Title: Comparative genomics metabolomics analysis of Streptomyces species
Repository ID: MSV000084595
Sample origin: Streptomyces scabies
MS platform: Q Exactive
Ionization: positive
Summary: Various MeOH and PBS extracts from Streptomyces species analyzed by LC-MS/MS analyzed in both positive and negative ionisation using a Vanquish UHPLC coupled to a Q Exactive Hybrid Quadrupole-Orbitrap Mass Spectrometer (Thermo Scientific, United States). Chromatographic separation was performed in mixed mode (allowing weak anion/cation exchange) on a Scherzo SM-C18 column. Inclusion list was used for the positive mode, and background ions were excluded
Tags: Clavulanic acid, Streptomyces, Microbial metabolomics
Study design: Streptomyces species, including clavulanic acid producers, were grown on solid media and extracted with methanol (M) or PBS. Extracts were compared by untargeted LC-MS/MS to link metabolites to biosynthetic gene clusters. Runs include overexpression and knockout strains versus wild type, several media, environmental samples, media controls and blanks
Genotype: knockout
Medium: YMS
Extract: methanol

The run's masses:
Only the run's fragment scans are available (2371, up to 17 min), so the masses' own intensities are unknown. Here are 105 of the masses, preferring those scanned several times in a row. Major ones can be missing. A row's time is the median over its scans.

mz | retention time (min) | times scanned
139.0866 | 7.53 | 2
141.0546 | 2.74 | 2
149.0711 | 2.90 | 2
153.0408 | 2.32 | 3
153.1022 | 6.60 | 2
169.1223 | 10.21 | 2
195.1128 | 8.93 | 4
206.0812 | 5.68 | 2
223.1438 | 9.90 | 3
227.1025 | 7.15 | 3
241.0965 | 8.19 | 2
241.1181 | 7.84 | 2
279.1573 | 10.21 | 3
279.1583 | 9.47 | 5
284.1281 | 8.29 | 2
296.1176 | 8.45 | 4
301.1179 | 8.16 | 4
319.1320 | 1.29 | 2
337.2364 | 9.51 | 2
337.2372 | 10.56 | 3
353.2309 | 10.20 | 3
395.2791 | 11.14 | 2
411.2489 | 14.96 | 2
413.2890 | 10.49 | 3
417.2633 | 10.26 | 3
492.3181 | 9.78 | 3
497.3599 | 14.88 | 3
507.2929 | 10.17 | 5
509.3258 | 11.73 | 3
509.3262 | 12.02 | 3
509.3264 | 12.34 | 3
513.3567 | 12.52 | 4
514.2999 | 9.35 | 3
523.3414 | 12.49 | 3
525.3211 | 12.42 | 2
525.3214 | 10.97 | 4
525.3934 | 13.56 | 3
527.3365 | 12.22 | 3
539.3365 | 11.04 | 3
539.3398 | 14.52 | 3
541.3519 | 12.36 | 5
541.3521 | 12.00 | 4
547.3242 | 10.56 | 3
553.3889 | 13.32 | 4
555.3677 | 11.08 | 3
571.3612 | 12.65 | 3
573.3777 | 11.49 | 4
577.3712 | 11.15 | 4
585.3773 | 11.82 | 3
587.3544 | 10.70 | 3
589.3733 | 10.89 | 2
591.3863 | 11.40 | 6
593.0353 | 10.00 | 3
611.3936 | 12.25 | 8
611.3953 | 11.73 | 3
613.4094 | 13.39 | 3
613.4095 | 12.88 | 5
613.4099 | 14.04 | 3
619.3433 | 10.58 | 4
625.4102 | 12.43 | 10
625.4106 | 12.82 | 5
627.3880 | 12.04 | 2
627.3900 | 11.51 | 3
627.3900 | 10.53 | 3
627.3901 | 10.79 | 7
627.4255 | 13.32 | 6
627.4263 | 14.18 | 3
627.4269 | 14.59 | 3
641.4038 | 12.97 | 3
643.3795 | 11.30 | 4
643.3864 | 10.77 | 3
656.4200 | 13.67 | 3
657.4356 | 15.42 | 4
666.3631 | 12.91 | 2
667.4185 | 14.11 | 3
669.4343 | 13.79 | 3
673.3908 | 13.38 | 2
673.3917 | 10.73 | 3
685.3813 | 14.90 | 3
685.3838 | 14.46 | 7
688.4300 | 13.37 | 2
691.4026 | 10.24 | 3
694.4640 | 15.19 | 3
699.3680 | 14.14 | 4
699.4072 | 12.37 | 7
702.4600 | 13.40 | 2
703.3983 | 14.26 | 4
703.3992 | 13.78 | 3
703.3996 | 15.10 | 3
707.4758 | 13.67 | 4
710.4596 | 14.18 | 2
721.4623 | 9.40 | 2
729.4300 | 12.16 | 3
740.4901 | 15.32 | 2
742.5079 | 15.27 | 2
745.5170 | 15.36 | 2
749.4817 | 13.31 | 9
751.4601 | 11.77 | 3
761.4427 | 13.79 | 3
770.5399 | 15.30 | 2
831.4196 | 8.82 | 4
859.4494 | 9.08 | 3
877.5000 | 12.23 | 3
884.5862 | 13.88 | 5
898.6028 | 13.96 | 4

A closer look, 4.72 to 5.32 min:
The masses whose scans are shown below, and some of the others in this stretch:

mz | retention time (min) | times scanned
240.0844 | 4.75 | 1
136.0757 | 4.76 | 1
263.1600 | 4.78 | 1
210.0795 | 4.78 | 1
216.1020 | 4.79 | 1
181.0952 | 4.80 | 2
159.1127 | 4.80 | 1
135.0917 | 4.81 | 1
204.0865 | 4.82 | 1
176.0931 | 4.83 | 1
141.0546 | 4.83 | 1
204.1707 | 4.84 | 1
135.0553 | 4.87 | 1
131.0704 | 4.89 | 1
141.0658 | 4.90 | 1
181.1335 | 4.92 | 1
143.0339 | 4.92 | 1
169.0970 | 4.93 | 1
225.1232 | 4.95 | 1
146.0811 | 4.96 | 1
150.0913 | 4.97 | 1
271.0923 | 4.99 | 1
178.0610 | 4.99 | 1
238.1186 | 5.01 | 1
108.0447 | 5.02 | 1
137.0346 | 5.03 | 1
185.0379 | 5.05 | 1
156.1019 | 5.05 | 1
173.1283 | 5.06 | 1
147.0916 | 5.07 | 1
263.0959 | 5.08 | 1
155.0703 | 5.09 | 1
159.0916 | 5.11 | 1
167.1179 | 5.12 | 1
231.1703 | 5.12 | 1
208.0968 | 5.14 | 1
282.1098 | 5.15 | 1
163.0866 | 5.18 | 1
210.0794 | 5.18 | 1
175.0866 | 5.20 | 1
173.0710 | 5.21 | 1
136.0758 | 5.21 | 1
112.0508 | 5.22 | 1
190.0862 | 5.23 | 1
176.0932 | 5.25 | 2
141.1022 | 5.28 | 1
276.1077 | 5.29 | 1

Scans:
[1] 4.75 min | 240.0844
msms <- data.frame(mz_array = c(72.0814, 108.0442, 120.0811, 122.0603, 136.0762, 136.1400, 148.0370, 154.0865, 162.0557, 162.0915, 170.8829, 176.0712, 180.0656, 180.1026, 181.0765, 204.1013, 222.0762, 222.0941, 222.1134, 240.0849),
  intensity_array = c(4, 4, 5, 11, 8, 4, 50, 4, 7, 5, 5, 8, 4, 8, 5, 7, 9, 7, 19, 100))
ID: Ion formula C9H15NNaO5+; adduct and structure open. This ion alone may not settle the call. Confidence 0.94.
Peak assignments: 72.0814 = C4H10N+ | 108.0442 = C6H6NO+ | 120.0811 = C8H10N+ | 122.0603 = C7H8NO+ | 136.0762 = C8H10NO+ | 148.0370 = C6H7NNaO2+ (C3H8O3 lost) | 154.0865 = C8H12NO2+ (CH3NaO3 lost) | 162.0557 = C9H8NO2+ | 180.0656 = C9H10NO3+ | 240.0849 = C9H15NNaO5+ (precursor)

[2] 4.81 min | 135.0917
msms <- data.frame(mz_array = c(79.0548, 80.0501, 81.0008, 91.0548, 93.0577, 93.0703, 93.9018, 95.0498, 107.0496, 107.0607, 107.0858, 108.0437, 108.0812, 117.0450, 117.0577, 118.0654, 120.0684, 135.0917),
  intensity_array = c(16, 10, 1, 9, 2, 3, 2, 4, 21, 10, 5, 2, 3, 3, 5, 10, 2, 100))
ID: Tentative composition C8H11N2+. Possibly formed in the source. Confidence 0.85.
Peak assignments: 79.0548 = C6H7+ (C2H4N2 lost) | 80.0501 = C5H6N+ (C3H5N lost) | 91.0548 = C7H7+ (CH4N2 lost) | 93.0703 = C7H9+ (CH2N2 lost) | 107.0607 = C6H7N2+ (C2H4 lost) | 108.0812 = C7H10N+ (HCN lost) | 117.0577 = C8H7N+• | 118.0654 = C8H8N+ (NH3 lost) | 135.0917 = C8H11N2+ (precursor)

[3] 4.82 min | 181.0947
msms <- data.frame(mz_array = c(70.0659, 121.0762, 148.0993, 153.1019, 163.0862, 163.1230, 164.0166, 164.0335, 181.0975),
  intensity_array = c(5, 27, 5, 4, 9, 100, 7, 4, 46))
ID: Ion formula C7H14N2NaO2+; adduct and structure open. This ion alone may not settle the call.

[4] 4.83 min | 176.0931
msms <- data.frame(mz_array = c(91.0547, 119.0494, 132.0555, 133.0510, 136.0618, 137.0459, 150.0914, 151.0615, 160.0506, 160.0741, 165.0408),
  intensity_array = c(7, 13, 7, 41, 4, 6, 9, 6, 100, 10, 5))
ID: Tentative composition C8H10N5+. This spectrum alone may not be enough to confirm it. Some main peaks are unassigned, so the spectrum may be mixed.

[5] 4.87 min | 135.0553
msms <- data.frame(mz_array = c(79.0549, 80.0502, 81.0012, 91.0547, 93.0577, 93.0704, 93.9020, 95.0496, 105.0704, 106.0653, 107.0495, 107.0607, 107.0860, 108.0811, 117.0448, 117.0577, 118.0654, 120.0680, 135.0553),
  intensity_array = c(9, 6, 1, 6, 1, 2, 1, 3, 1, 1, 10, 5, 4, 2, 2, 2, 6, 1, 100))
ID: C7H7N2O+; most likely C7H6N2O as [M+H]+. No structure assigned.

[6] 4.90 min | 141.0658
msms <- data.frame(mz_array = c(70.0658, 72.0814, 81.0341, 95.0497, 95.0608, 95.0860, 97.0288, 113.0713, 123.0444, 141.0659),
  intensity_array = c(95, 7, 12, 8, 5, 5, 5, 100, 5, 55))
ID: Ion formula C6H9N2O2+; adduct and structure open. Confidence 1.00.
Peak assignments: 70.0658 = C4H8N+ (C2HNO2 lost) | 81.0341 = C5H5O+ (CH4N2O lost) | 95.0608 = C5H7N2+ (CH2O2 lost) | 97.0288 = C5H5O2+ (CH4N2 lost) | 113.0713 = C5H9N2O+ (CO lost) | 141.0659 = C6H9N2O2+ (precursor)

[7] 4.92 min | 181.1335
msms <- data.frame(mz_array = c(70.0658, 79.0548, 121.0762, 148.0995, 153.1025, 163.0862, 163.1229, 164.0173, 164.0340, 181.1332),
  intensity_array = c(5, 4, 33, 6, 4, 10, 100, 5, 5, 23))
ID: C10H17N2O+; most likely C10H16N2O as [M+H]+. No structure assigned. Confidence 0.98.
Peak assignments: 70.0658 = C4H8N+ | 79.0548 = C6H7+ | 121.0762 = C7H9N2+ (C3H8O lost) | 153.1025 = C8H13N2O+ (C2H4 lost) | 163.1229 = C10H15N2+ (H2O lost) | 181.1332 = C10H17N2O+ (precursor)
Ranked candidates for C10H16N2O [M+H]+: 2-(propylamino)-1-pyridin-3-ylethanol, CCCNCC(O)c1cccnc1, p=10% | not listed, p=90%

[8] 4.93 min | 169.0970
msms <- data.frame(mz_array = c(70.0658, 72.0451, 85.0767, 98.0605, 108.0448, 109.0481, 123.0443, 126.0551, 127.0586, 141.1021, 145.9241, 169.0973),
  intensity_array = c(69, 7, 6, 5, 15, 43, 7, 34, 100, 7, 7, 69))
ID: Ion formula C8H13N2O2+; adduct and structure open.

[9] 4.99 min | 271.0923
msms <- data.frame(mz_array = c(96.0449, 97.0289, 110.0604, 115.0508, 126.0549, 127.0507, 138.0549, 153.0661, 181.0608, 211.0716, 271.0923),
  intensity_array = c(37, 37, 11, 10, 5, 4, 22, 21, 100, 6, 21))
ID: Ion formula C11H15N2O6+; adduct and structure open. Confidence 0.99.
Peak assignments: 96.0449 = C5H6NO+ | 97.0289 = C5H5O2+ | 110.0604 = C6H8NO+ | 115.0508 = C4H7N2O2+ | 126.0549 = C6H8NO2+ | 127.0507 = C5H7N2O2+ | 138.0549 = C7H8NO2+ | 153.0661 = C7H9N2O2+ | 181.0608 = C8H9N2O3+ (C3H6O3 lost) | 211.0716 = C9H11N2O4+ (C2H4O2 lost) | 271.0923 = C11H15N2O6+ (precursor)

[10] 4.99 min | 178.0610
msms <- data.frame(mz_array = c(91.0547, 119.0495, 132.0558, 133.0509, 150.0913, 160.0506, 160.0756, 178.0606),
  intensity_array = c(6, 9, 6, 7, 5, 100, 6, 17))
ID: C8H8N3O2+; most likely C8H7N3O2 as [M+H]+. No structure assigned. Confidence 0.74.
Peak assignments: 91.0547 = C7H7+ (CHN3O2 lost) | 132.0558 = C7H6N3+ (CH2O2 lost) | 160.0506 = C8H6N3O+ (H2O lost) | 178.0606 = C8H8N3O2+ (precursor)

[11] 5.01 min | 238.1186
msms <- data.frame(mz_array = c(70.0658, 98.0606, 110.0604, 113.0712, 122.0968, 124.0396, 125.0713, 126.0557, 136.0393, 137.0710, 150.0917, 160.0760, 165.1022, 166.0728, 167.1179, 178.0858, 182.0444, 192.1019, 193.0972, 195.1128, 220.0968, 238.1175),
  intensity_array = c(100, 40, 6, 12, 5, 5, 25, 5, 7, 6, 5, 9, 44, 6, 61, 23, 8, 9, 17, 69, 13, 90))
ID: Precursor loses HNCO to 195.1128, CH3NO to 193.0972. Fragments with one fitting formula: 167.1179 C9H15N2O+, 166.0728 C6H8N5O+, 165.1022 C9H13N2O+, 150.0917 C9H12NO+, 137.0710 C7H9N2O+, 136.0393 C7H6NO2+, 125.0713 C6H9N2O+, 122.0968 C8H12N+, 113.0712 C5H9N2O+, 110.0604 C6H8NO+, 98.0606 C5H8NO+. Formula: undetermined. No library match.

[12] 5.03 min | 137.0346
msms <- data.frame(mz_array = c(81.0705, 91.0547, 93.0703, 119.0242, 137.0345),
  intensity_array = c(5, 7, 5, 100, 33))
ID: C6H5N2O2+; most likely C6H4N2O2 as [M+H]+. No structure assigned. Confidence 0.96.
Ranked candidates for C6H4N2O2 [M+H]+: Eniluracil, C#Cc1c[nH]c(=O)[nH]c1=O, p=13% | 3H-[1,3]oxazolo[4,5-b]pyridin-2-one, O=c1[nH]c2ncccc2o1, p=6% | not listed, p=81%

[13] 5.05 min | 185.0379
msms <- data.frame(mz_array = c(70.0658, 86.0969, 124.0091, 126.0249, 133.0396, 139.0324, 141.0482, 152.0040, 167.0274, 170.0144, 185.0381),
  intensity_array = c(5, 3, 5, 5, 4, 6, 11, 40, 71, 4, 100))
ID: C7H9N2O2S+; most likely C7H8N2O2S as [M+H]+. No structure assigned. Confidence 0.96.
Peak assignments: 70.0658 = C4H8N+ | 133.0396 = C7H5N2O+ | 139.0324 = C6H7N2S+ (CH2O2 lost) | 141.0482 = C6H9N2S+ (CO2 lost) | 152.0040 = C6H4N2OS+• | 167.0274 = C7H7N2OS+ (H2O lost) | 185.0381 = C7H9N2O2S+ (precursor)
Ranked candidates for C7H8N2O2S [M+H]+: 3-amino-2-methylsulfanylpyridine-4-carboxylic acid, CSc1nccc(C(=O)O)c1N, p=10% | not listed, p=90%

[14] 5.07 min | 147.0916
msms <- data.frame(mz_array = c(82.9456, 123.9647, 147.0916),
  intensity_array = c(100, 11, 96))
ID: Tentative composition C9H11N2+.

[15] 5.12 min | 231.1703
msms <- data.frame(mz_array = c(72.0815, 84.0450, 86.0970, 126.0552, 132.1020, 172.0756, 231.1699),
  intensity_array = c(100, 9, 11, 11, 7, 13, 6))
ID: C11H23N2O3+; most likely C11H22N2O3 as [M+H]+. No structure assigned. Confidence 0.99. Likely class: Carboxylic acids and derivatives.
Peak assignments: 72.0815 = C4H10N+ | 84.0450 = C4H6NO+ | 86.0970 = C5H12N+ | 126.0552 = C6H8NO2+ | 132.1020 = C6H14NO2+ (C5H9NO lost) | 231.1699 = C11H23N2O3+ (precursor)

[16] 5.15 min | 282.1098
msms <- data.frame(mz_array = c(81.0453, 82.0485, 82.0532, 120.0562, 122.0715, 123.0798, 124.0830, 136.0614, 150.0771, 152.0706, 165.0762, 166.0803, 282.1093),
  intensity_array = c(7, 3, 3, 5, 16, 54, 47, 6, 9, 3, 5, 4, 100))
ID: Fragments with one fitting formula: 165.0762 C6H13O5+, 152.0706 C8H10NO2+, 122.0715 C6H8N3+, 120.0562 C6H6N3+, 81.0453 C4H5N2+. Formula: undetermined. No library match.

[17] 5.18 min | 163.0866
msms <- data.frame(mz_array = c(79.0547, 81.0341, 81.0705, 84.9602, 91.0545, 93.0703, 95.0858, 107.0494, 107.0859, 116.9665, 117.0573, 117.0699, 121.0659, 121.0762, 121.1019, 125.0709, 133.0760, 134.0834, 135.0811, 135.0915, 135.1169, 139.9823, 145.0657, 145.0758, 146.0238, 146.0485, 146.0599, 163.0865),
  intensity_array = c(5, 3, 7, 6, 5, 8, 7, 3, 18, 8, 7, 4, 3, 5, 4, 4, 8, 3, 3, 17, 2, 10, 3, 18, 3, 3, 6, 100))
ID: Ion formula C9H11N2O+; adduct and structure open. Confidence 0.95.
Peak assignments: 79.0547 = C6H7+ (C3H4N2O lost) | 81.0341 = C5H5O+ (C4H6N2 lost) | 81.0705 = C6H9+ (C3H2N2O lost) | 91.0545 = C7H7+ (C2H4N2O lost) | 93.0703 = C7H9+ (C2H2N2O lost) | 95.0858 = C7H11+ (C2N2O lost) | 107.0494 = C7H7O+ (C2H4N2 lost) | 107.0859 = C8H11+ (CN2O lost) | 117.0573 = C8H7N+• | 121.0659 = C8H9O+ (CH2N2 lost) | 121.0762 = C7H9N2+ (C2H2O lost) | 125.0709 = C6H9N2O+ (C3H2 lost) | 133.0760 = C8H9N2+ (CH2O lost) | 134.0834 = C8H10N2+• | 135.0915 = C8H11N2+ (CO lost) | 145.0758 = C9H9N2+ (H2O lost) | 146.0599 = C9H8NO+ (NH3 lost) | 163.0865 = C9H11N2O+ (precursor)

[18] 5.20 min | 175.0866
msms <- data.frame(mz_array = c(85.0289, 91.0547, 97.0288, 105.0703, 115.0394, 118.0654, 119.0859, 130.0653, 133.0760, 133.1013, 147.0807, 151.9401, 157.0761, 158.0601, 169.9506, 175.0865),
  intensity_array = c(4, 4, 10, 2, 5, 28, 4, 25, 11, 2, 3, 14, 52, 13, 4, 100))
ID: C10H11N2O+; most likely C10H10N2O as [M+H]+. No structure assigned. Confidence 0.94.
Peak assignments: 91.0547 = C7H7+ (C3H4N2O lost) | 105.0703 = C8H9+ (C2H2N2O lost) | 118.0654 = C8H8N+ (C2H3NO lost) | 119.0859 = C9H11+ (CN2O lost) | 130.0653 = C9H8N+ (CH3NO lost) | 133.0760 = C8H9N2+ (C2H2O lost) | 157.0761 = C10H9N2+ (H2O lost) | 158.0601 = C10H8NO+ (NH3 lost) | 175.0865 = C10H11N2O+ (precursor)
Ranked candidates for C10H10N2O [M+H]+: 2-amino-1-(1H-indol-3-yl)ethanone, NCC(=O)c1c[nH]c2ccccc12, p=33% | not listed, p=67%

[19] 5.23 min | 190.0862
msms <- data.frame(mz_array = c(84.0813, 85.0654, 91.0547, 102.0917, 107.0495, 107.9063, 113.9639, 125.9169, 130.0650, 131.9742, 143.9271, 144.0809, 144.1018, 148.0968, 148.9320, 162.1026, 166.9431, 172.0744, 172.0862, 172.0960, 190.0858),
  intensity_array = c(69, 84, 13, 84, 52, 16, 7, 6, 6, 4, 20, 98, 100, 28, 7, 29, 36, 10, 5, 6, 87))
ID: C11H12NO2+; most likely C11H11NO2 as [M+H]+. No structure assigned.

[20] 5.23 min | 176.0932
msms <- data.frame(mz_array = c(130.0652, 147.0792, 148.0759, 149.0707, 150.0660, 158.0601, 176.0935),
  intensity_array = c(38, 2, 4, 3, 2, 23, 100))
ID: Fragments with one fitting formula: 130.0652 C9H8N+. Possible markers: 130.0652 (indole methylene). Formula: undetermined. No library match.

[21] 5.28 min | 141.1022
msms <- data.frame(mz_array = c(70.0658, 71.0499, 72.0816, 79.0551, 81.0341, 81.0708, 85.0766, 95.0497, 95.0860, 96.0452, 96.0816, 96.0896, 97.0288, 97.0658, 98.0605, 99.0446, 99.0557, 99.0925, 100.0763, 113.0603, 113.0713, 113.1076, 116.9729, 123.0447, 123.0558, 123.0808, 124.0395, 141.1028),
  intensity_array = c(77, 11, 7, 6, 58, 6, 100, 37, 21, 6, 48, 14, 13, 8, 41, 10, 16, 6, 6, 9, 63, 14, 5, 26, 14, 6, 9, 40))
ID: Ion formula C7H13N2O+; adduct and structure open. Confidence 0.98.
Peak assignments: 70.0658 = C4H8N+ (C3H5NO lost) | 71.0499 = C4H7O+ (C3H6N2 lost) | 72.0816 = C4H10N+ (C3H3NO lost) | 79.0551 = C6H7+ (CH6N2O lost) | 81.0341 = C5H5O+ (C2H8N2 lost) | 81.0708 = C6H9+ (CH4N2O lost) | 85.0766 = C4H9N2+ (C3H4O lost) | 95.0497 = C6H7O+ (CH6N2 lost) | 96.0452 = C5H6NO+ (C2H7N lost) | 96.0816 = C6H10N+ (CH3NO lost) | 97.0658 = C6H9O+ (CH4N2 lost) | 98.0605 = C5H8NO+ (C2H5N lost) | 99.0557 = C4H7N2O+ (C3H6 lost) | 99.0925 = C5H11N2+ (C2H2O lost) | 100.0763 = C5H10NO+ (C2H3N lost) | 113.0713 = C5H9N2O+ (C2H4 lost) | 113.1076 = C6H13N2+ (CO lost) | 141.1028 = C7H13N2O+ (precursor)

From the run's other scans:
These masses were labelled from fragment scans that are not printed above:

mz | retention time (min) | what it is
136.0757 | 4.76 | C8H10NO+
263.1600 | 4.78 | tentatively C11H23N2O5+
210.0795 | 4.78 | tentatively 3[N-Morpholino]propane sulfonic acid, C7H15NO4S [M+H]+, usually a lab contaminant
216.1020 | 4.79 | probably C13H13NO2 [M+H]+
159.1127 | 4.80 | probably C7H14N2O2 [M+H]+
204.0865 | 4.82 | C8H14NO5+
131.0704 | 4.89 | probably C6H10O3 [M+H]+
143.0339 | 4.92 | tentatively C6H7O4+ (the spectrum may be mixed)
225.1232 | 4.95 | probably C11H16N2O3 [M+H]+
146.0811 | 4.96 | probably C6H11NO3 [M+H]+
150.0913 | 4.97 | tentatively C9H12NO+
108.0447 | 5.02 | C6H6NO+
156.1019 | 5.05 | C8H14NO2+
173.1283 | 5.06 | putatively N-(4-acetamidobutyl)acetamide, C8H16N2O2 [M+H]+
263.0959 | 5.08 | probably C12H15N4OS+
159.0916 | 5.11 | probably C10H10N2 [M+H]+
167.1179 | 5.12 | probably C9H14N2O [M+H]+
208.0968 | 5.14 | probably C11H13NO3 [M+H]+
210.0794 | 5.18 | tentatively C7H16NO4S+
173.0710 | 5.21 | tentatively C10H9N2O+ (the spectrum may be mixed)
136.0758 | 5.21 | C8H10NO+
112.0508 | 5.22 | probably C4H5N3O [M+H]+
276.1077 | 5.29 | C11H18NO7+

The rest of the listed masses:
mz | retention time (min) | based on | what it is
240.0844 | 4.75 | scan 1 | probably C9H15NNaO5+
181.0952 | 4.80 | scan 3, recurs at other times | probably C7H14N2NaO2+ (perhaps background, or a peak's tail)
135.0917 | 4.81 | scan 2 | tentatively C8H11N2+
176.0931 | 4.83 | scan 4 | tentatively C8H10N5+ (the spectrum may be mixed)
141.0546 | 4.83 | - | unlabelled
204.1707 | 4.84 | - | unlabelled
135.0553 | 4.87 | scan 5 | probably C7H6N2O [M+H]+
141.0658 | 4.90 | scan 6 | C6H9N2O2+
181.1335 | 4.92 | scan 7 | probably C10H16N2O [M+H]+
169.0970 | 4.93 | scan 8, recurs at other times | probably C8H13N2O2+ (perhaps background, or a peak's tail)
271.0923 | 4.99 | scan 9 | C11H15N2O6+
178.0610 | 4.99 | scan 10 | probably C8H7N3O2 [M+H]+
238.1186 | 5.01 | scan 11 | unlabelled
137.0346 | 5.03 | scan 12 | probably C6H4N2O2 [M+H]+
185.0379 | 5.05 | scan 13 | probably C7H8N2O2S [M+H]+
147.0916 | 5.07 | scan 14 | tentatively C9H11N2+
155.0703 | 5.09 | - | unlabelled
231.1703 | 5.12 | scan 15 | probably C11H22N2O3 [M+H]+
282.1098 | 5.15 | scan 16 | unlabelled
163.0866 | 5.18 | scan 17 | C9H11N2O+
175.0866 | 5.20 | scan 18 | probably C10H10N2O [M+H]+
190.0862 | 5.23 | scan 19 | probably C11H11NO2 [M+H]+
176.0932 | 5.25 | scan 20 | unlabelled
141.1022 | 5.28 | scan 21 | C7H13N2O+